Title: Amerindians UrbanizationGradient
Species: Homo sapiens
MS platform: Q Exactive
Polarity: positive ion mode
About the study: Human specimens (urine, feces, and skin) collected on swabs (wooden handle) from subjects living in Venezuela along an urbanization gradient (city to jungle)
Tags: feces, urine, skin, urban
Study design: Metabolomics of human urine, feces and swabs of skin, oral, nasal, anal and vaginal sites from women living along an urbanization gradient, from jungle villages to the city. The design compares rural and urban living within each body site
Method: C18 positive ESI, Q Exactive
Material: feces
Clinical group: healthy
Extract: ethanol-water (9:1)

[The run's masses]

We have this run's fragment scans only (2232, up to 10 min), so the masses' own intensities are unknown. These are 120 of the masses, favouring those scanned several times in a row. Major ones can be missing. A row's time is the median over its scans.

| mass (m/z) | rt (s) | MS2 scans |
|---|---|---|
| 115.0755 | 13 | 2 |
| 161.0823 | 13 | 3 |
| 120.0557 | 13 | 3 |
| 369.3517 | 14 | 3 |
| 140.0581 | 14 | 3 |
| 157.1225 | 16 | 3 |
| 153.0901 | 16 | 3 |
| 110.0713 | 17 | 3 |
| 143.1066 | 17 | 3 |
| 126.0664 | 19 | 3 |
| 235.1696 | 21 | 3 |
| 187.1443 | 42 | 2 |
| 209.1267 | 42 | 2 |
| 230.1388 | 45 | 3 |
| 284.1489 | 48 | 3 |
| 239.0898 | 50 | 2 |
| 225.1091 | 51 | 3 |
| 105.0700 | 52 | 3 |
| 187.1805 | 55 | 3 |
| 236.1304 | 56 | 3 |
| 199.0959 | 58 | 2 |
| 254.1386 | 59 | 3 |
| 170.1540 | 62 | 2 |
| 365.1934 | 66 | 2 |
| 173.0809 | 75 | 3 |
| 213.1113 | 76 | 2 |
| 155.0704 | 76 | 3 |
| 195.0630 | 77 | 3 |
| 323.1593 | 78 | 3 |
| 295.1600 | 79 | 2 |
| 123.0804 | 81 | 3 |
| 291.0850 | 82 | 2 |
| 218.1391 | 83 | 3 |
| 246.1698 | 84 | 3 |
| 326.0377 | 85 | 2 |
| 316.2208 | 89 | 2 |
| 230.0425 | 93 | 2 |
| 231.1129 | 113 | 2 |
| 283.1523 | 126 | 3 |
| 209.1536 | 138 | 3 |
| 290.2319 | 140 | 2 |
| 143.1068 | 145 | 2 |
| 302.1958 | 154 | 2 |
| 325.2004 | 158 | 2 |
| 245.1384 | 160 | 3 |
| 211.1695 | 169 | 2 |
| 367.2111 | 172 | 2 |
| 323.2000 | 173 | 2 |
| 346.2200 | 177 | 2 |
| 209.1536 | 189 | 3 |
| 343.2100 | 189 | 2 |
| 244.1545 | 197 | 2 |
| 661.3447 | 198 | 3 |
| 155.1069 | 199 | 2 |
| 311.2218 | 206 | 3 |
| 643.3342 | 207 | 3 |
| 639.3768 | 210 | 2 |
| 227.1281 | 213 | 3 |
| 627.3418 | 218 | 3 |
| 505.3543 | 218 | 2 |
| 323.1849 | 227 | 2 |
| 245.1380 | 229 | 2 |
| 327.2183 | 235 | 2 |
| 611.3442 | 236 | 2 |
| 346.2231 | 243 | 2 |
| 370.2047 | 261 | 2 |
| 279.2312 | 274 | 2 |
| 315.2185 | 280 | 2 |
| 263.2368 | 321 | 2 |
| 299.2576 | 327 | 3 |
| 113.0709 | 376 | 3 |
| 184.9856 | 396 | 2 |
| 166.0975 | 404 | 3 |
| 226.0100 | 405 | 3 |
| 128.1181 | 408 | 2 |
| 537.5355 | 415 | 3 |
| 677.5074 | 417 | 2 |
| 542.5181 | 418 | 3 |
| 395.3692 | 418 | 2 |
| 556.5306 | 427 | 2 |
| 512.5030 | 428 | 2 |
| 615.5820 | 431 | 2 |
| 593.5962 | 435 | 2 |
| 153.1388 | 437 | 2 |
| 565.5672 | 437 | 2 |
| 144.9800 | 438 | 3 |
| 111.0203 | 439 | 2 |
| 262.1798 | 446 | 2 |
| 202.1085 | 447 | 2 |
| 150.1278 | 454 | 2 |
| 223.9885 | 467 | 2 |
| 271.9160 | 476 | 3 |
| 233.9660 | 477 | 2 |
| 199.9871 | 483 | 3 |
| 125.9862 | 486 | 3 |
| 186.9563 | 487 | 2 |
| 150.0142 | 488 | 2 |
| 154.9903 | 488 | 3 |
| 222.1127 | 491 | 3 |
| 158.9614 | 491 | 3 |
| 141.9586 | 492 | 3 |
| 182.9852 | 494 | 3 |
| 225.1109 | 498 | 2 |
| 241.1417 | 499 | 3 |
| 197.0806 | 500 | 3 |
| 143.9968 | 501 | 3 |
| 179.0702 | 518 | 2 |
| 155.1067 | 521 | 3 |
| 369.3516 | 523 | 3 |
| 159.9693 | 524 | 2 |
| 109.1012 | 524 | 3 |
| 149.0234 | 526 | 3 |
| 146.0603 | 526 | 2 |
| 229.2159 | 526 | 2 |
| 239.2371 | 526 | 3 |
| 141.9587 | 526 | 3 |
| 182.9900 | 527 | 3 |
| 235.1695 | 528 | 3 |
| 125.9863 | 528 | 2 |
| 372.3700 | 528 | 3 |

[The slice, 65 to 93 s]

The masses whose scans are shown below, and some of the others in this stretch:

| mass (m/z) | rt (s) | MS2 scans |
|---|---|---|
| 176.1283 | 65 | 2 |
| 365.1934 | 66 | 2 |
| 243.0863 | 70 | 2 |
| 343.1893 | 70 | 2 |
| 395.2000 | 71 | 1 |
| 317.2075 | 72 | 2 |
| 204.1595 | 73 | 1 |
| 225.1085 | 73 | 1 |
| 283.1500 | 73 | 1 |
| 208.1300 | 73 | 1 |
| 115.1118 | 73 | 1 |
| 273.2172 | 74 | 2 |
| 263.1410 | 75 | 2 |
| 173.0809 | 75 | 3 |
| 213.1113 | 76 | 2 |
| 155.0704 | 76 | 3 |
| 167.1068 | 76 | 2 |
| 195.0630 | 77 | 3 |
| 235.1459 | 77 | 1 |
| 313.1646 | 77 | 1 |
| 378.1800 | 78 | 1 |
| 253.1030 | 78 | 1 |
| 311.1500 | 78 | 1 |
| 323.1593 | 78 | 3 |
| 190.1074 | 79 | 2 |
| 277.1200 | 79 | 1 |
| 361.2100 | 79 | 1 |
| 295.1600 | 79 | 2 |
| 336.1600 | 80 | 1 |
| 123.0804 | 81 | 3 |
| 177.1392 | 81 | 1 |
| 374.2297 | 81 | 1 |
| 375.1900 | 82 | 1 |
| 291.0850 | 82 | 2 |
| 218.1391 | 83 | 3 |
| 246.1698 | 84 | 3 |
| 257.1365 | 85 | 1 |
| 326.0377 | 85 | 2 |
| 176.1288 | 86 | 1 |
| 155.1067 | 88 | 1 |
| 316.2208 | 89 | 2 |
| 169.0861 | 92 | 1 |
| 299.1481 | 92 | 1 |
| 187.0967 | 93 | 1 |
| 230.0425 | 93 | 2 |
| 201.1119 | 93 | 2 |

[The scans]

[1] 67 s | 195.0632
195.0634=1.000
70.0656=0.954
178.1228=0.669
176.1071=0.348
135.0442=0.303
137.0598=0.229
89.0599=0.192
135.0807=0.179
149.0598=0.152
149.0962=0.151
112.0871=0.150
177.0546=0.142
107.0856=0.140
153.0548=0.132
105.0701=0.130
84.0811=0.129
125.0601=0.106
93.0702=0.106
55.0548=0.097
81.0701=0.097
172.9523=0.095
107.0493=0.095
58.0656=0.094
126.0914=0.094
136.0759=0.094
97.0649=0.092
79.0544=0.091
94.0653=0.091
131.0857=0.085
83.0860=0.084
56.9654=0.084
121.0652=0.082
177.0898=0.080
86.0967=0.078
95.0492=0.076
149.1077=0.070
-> By mass alone: 93.0702 C7H9+, 89.0599 C4H9O2+, 83.0860 C6H11+, 81.0701 C6H9+, 79.0544 C6H7+, 58.0656 C3H8N+, 55.0548 C4H7+. Formula: undetermined. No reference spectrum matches.

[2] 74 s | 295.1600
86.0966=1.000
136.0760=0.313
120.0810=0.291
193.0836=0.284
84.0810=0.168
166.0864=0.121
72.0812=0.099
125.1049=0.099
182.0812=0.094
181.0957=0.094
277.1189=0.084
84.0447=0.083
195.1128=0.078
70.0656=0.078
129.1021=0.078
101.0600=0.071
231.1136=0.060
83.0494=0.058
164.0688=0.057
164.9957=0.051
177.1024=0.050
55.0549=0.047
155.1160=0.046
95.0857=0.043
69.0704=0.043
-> By mass alone: 120.0810 C8H10N+, 86.0966 C5H12N+, 84.0810 C5H10N+, 84.0447 C4H6NO+, 72.0812 C4H10N+, 70.0656 C4H8N+. Formula candidates: C10H23N4O6+ 0.25. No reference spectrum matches.

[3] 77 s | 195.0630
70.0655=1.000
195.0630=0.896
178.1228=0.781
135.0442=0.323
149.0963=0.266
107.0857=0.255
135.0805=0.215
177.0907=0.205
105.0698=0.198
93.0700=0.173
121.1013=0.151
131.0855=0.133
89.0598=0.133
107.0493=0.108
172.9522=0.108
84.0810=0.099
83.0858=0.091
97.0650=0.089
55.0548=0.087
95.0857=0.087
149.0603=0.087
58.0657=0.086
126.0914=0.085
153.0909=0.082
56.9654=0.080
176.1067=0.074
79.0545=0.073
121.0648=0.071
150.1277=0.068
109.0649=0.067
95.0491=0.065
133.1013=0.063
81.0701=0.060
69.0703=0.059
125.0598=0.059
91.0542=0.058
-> By mass alone: 95.0857 C7H11+, 93.0700 C7H9+, 89.0598 C4H9O2+, 83.0858 C6H11+, 81.0701 C6H9+, 79.0545 C6H7+, 69.0703 C5H9+, 58.0657 C3H8N+, 55.0548 C4H7+. Formula: undetermined. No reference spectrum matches.

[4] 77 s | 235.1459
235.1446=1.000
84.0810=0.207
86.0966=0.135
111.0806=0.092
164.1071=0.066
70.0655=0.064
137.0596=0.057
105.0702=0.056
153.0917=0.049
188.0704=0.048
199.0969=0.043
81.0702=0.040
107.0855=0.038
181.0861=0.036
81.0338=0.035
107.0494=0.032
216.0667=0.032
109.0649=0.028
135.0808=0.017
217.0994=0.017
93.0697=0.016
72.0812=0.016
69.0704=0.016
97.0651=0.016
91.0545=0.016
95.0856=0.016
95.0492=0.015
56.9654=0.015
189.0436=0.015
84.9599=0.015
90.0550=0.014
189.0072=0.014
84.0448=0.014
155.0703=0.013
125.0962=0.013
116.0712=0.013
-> By mass alone: 116.0712 C5H10NO2+, 107.0855 C8H11+, 105.0702 C8H9+, 95.0856 C7H11+, 93.0697 C7H9+, 91.0545 C7H7+, 90.0550 C3H8NO2+, 86.0966 C5H12N+, 84.0810 C5H10N+, 84.0448 C4H6NO+, 81.0702 C6H9+, 72.0812 C4H10N+, 70.0655 C4H8N+, 69.0704 C5H9+. Formula: undetermined. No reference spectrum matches.

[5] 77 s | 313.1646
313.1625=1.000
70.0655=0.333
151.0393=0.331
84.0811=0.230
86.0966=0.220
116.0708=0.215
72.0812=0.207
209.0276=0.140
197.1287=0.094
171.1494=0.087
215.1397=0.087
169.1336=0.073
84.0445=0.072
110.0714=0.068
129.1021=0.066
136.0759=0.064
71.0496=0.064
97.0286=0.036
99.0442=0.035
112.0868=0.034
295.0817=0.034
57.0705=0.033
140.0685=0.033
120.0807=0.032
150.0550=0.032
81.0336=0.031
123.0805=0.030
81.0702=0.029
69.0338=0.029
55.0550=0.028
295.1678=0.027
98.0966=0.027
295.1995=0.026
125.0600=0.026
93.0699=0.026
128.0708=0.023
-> By mass alone: 120.0807 C8H10N+, 116.0708 C5H10NO2+, 98.0966 C6H12N+, 93.0699 C7H9+, 86.0966 C5H12N+, 84.0811 C5H10N+, 84.0445 C4H6NO+, 81.0702 C6H9+, 72.0812 C4H10N+, 71.0496 C4H7O+, 70.0655 C4H8N+, 57.0705 C4H9+, 55.0550 C4H7+. Formula: undetermined. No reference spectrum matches.

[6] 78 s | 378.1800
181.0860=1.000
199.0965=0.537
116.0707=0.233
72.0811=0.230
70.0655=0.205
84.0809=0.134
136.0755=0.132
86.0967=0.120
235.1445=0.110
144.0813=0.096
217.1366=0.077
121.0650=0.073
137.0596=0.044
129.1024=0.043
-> By mass alone: 144.0813 C10H10N+, 116.0707 C5H10NO2+, 86.0967 C5H12N+, 84.0809 C5H10N+, 72.0811 C4H10N+, 70.0655 C4H8N+. Formula: undetermined. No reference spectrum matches.

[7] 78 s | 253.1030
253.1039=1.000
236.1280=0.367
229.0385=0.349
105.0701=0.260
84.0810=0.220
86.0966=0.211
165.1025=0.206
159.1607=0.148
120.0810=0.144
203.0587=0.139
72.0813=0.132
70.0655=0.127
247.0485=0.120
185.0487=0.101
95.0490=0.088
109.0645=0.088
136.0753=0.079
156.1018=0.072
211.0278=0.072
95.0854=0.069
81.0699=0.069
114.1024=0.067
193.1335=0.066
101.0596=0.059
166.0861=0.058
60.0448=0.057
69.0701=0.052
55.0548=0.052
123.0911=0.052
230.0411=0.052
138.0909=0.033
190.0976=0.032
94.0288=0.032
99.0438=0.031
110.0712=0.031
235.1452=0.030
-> By mass alone: 114.1024 C5H12N3+, 95.0854 C7H11+, 81.0699 C6H9+, 72.0813 C4H10N+, 69.0701 C5H9+, 60.0448 C2H6NO+, 55.0548 C4H7+. Formula: undetermined. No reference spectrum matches.

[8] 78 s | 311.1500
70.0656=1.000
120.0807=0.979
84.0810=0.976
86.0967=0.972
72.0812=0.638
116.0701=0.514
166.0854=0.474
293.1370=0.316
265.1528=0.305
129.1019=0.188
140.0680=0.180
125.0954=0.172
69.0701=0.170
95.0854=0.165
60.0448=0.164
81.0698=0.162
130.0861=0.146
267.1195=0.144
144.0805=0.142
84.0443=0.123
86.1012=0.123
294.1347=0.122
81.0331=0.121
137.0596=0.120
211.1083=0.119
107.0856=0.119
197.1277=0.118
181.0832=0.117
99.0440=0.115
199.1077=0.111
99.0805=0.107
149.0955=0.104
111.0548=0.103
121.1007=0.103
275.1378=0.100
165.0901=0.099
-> Formula candidates: C17H19N4O2+ 0.50. If right, neutral C17H18N4O2, [M+H]+. If C17H19N4O2+: peaks explained: 149.0955 C10H13O+, 144.0805 C10H10N+, 137.0596 C8H9O2+, 130.0861 C6H12NO2+, 129.1019 C6H13N2O+, 125.0954 C8H13O+, 120.0807 C8H10N+, 116.0701 C5H10NO2+, 111.0548 C5H7N2O+, 107.0856 C8H11+, 99.0805 C6H11O+, 99.0440 C5H7O2+, 95.0854 C7H11+, 86.0967 C5H12N+, 84.0810 C5H10N+, 84.0443 C4H6NO+, 81.0698 C6H9+, 81.0331 C5H5O+, 72.0812 C4H10N+, 70.0656 C4H8N+, 69.0701 C5H9+, 60.0448 C2H6NO+. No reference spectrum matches.

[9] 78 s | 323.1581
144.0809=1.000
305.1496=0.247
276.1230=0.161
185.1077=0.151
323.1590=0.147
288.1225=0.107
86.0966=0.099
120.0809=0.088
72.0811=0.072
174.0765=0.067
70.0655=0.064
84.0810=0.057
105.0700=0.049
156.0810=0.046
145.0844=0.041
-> Likely formula C16H22N2O5 ([M+H]+, ion C16H23N2O5+). Confidence 0.98.
Peak formulas, by exact mass: 323.1590: C16H23N2O5+ precursor; 305.1496: C16H21N2O4+ (H2O lost); 288.1225: C16H18NO4+ (H2O + NH3 lost); 276.1230: C15H18NO4+ (CH5NO lost); 185.1077: C12H13N2+; 174.0765: C7H12NO4+; 156.0810: C11H10N+; 144.0809: C10H10N+; 120.0809: C8H10N+; 105.0700: C8H9+; 86.0966: C5H12N+; 84.0810: C5H10N+; 72.0811: C4H10N+; 70.0655: C4H8N+

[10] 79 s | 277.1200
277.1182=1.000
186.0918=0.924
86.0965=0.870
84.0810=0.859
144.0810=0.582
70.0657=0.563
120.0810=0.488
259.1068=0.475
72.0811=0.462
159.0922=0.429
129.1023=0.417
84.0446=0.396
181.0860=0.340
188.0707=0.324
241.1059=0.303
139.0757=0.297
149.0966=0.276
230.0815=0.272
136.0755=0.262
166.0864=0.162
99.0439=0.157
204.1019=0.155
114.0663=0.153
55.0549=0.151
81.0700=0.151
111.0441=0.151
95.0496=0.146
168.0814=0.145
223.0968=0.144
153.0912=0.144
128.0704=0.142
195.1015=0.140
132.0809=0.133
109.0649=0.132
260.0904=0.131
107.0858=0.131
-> Ion formula probably C14H17N2O4+. Confidence 0.79.
Peak formulas, by exact mass: 277.1182: C14H17N2O4+ precursor; 260.0904: C14H14NO4+ (NH3 lost); 259.1068: C14H15N2O3+ (H2O lost); 230.0815: C13H12NO3+ (CH5NO lost); 223.0968: C12H15O4+ (C2H2N2 lost); 204.1019: C12H14NO2+ (C2H3NO2 lost); 195.1015: C11H15O3+ (C3H2N2O lost); 188.0707: C11H10NO2+ (C3H7NO2 lost); 186.0918: C12H12NO+ (C2H5NO3 lost); 181.0860: C10H13O3+ (C4H4N2O lost); 168.0814: C12H10N+; 166.0864: C9H12NO2+; 159.0922: C10H11N2+; 153.0912: C9H13O2+; 149.0966: C10H13O+; 144.0810: C10H10N+; 139.0757: C8H11O2+; 136.0755: C8H10NO+; 132.0809: C9H10N+; 129.1023: C6H13N2O+; 128.0704: C6H10NO2+; 120.0810: C8H10N+; 111.0441: C6H7O2+; 109.0649: C7H9O+; 107.0858: C8H11+; 99.0439: C5H7O2+; 95.0496: C6H7O+; 86.0965: C5H12N+; 84.0810: C5H10N+; 84.0446: C4H6NO+; 81.0700: C6H9+; 72.0811: C4H10N+; 70.0657: C4H8N+; 55.0549: C4H7+

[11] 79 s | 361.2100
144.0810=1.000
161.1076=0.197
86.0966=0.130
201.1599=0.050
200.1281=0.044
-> Likely formula C20H28N2O4 ([M+H]+, ion C20H29N2O4+). Confidence 0.94.
Peak formulas, by exact mass: 201.1599: C10H21N2O2+; 200.1281: C10H18NO3+; 161.1076: C10H13N2+; 144.0810: C10H10N+; 86.0966: C5H12N+
Possible structures for C20H28N2O4 [M+H]+ (probability): 0.14 O=C(CCCCCCCC(O)C(=O)O)NCCc1c[nH]c2ccccc12 (in silico); 0.05 O=C(O)CCCCCCC(O)CC(=O)NCCc1c[nH]c2ccccc12 (in silico); 0.81 none of these

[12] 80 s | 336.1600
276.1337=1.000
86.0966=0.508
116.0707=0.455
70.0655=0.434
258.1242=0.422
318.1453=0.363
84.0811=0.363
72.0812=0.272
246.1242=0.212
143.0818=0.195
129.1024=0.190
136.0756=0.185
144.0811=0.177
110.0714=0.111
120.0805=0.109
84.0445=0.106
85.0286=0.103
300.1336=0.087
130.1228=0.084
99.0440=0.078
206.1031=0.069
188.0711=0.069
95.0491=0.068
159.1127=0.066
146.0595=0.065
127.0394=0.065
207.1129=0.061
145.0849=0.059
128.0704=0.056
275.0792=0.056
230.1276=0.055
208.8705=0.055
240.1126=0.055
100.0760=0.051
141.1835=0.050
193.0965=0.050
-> By mass alone: 144.0811 C10H10N+, 120.0805 C8H10N+, 116.0707 C5H10NO2+, 86.0966 C5H12N+, 85.0286 C4H5O2+, 84.0811 C5H10N+, 84.0445 C4H6NO+, 72.0812 C4H10N+, 70.0655 C4H8N+. Formula: undetermined. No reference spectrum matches.

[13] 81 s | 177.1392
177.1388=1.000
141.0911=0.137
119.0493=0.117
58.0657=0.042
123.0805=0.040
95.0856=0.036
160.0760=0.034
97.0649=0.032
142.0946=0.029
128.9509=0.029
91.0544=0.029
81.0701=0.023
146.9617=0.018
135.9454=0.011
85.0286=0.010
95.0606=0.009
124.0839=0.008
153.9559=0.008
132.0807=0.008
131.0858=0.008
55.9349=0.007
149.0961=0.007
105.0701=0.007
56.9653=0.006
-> By mass alone: 132.0807 C9H10N+, 131.0858 C10H11+, 95.0856 C7H11+, 95.0606 C5H7N2+, 91.0544 C7H7+, 81.0701 C6H9+, 58.0657 C3H8N+. Formula: undetermined. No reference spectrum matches.

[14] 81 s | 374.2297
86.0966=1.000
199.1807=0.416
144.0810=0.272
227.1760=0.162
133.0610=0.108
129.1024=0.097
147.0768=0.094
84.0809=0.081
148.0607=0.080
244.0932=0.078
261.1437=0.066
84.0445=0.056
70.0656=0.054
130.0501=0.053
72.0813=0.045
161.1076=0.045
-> Tentatively Ile-Ile-Glu, CCC(C)C(N)C(=O)NC(C(=O)NC(CCC(=O)O)C(=O)O)C(C)CC or a related isomer (C17H31N3O6, [M+H]+). Confidence 0.51.
Peak formulas, by exact mass: 261.1437: C11H21N2O5+; 244.0932: C9H14N3O5+; 227.1760: C12H23N2O2+; 199.1807: C11H23N2O+; 161.1076: C10H13N2+; 148.0607: C5H10NO4+; 147.0768: C5H11N2O3+; 144.0810: C10H10N+; 133.0610: C4H9N2O3+; 130.0501: C5H8NO3+; 129.1024: C6H13N2O+; 86.0966: C5H12N+; 84.0809: C5H10N+; 84.0445: C4H6NO+; 72.0813: C4H10N+; 70.0656: C4H8N+
Possible structures for C17H31N3O6 [M+H]+ (probability): 0.16 Ile-Ile-Glu, CCC(C)C(N)C(=O)NC(C(=O)NC(CCC(=O)O)C(=O)O)C(C)CC; 0.10 Leu-Leu-Glu, CC(C)CC(N)C(=O)NC(CC(C)C)C(=O)NC(CCC(=O)O)C(=O)O; 0.07 Ile-Leu-Glu, CCC(C)C(N)C(=O)NC(CC(C)C)C(=O)NC(CCC(=O)O)C(=O)O; 0.05 Leu-Ile-Glu, CCC(C)C(NC(=O)C(N)CC(C)C)C(=O)NC(CCC(=O)O)C(=O)O; 0.62 none of these

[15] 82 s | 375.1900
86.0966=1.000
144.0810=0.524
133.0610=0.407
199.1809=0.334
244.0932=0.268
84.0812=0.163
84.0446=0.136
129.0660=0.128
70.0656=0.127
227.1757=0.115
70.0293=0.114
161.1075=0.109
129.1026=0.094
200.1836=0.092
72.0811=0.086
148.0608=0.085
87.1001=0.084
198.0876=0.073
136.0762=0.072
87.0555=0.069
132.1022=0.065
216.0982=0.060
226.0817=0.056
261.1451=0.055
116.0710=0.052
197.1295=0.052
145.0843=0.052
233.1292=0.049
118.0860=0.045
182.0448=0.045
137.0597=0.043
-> By mass alone: 161.1075 C10H13N2+, 144.0810 C10H10N+, 129.0660 C5H9N2O2+, 116.0710 C5H10NO2+, 87.0555 C3H7N2O+, 86.0966 C5H12N+, 84.0812 C5H10N+, 84.0446 C4H6NO+, 72.0811 C4H10N+, 70.0656 C4H8N+, 70.0293 C3H4NO+. Formula: undetermined. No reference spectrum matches.

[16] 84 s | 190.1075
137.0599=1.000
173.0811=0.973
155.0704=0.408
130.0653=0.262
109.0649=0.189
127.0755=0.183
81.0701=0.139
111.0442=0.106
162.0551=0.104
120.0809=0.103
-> The ion is C8H16NO4+. Confidence 1.00.
Peak formulas, by exact mass: 173.0811: C8H13O4+ (NH3 lost); 155.0704: C8H11O3+ (H2O + NH3 lost); 137.0599: C8H9O2+ (2 H2O + NH3 lost); 127.0755: C7H11O2+ (CH5NO2 lost); 111.0442: C6H7O2+; 109.0649: C7H9O+; 81.0701: C6H9+

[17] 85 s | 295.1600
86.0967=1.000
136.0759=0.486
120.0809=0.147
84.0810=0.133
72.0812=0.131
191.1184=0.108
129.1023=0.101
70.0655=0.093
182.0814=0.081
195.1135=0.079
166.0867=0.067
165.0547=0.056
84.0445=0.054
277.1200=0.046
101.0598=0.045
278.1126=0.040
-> By mass alone: 120.0809 C8H10N+, 86.0967 C5H12N+, 84.0810 C5H10N+, 84.0445 C4H6NO+, 72.0812 C4H10N+, 70.0655 C4H8N+. Formula: undetermined. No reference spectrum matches.

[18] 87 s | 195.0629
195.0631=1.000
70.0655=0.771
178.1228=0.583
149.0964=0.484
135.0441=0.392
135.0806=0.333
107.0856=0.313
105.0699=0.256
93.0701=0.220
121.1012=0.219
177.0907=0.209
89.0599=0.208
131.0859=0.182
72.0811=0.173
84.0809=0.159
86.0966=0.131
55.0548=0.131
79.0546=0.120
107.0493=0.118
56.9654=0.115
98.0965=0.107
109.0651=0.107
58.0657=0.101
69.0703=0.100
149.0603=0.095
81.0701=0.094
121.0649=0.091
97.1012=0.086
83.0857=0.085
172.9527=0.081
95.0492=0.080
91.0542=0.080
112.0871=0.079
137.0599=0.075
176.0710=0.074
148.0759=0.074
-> By mass alone: 93.0701 C7H9+, 89.0599 C4H9O2+, 83.0857 C6H11+, 81.0701 C6H9+, 79.0546 C6H7+, 69.0703 C5H9+, 58.0657 C3H8N+, 55.0548 C4H7+. Formula: undetermined. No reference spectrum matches.

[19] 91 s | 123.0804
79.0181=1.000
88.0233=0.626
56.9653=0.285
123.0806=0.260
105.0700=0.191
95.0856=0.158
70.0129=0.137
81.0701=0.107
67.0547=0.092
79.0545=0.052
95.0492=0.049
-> Likely formula C8H10O ([M+H]+, ion C8H11O+). Confidence 0.98.
Peak formulas, by exact mass: 123.0806: C8H11O+ precursor; 105.0700: C8H9+ (H2O lost); 95.0856: C7H11+ (CO lost); 95.0492: C6H7O+ (C2H4 lost); 81.0701: C6H9+ (C2H2O lost); 79.0545: C6H7+ (C2H4O lost); 79.0181: C5H3O+ (C3H8 lost); 67.0547: C5H7+ (C3H4O lost)

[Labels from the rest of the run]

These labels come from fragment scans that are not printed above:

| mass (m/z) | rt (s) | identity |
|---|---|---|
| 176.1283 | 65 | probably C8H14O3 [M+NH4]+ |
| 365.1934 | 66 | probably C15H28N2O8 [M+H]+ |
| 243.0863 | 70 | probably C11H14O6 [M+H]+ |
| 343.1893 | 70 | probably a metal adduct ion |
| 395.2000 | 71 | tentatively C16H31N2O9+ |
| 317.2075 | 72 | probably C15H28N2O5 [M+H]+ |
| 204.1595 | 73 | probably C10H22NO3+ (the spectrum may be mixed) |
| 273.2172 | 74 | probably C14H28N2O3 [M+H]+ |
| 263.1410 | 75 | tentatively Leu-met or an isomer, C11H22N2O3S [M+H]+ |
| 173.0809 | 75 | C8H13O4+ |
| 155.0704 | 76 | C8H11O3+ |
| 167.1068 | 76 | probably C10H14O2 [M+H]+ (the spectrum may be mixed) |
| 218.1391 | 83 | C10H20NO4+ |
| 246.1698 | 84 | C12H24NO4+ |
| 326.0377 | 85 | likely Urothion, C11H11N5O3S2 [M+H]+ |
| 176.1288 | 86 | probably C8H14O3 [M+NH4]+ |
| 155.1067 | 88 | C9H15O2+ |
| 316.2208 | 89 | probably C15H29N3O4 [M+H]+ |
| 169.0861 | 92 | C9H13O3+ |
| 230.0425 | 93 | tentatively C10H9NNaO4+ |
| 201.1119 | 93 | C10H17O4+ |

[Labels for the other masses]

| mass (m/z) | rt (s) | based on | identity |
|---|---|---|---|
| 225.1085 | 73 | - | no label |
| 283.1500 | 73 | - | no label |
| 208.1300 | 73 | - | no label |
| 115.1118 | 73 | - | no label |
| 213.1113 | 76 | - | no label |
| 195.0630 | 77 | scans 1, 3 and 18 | no label |
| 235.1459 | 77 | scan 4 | no label |
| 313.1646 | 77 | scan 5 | no label |
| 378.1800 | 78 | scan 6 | no label |
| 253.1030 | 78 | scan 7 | no label |
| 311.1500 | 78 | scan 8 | no label |
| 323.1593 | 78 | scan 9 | probably C16H22N2O5 [M+H]+ |
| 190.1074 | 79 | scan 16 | C8H16NO4+ |
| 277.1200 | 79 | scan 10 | tentatively C14H17N2O4+ |
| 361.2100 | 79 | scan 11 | probably C20H28N2O4 [M+H]+ |
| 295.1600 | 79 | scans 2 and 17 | no label |
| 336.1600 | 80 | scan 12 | no label |
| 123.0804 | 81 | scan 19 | probably C8H10O [M+H]+ |
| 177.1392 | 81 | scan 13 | no label |
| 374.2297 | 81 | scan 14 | tentatively Ile-Ile-Glu or an isomer, C17H31N3O6 [M+H]+ |
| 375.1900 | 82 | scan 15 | no label |
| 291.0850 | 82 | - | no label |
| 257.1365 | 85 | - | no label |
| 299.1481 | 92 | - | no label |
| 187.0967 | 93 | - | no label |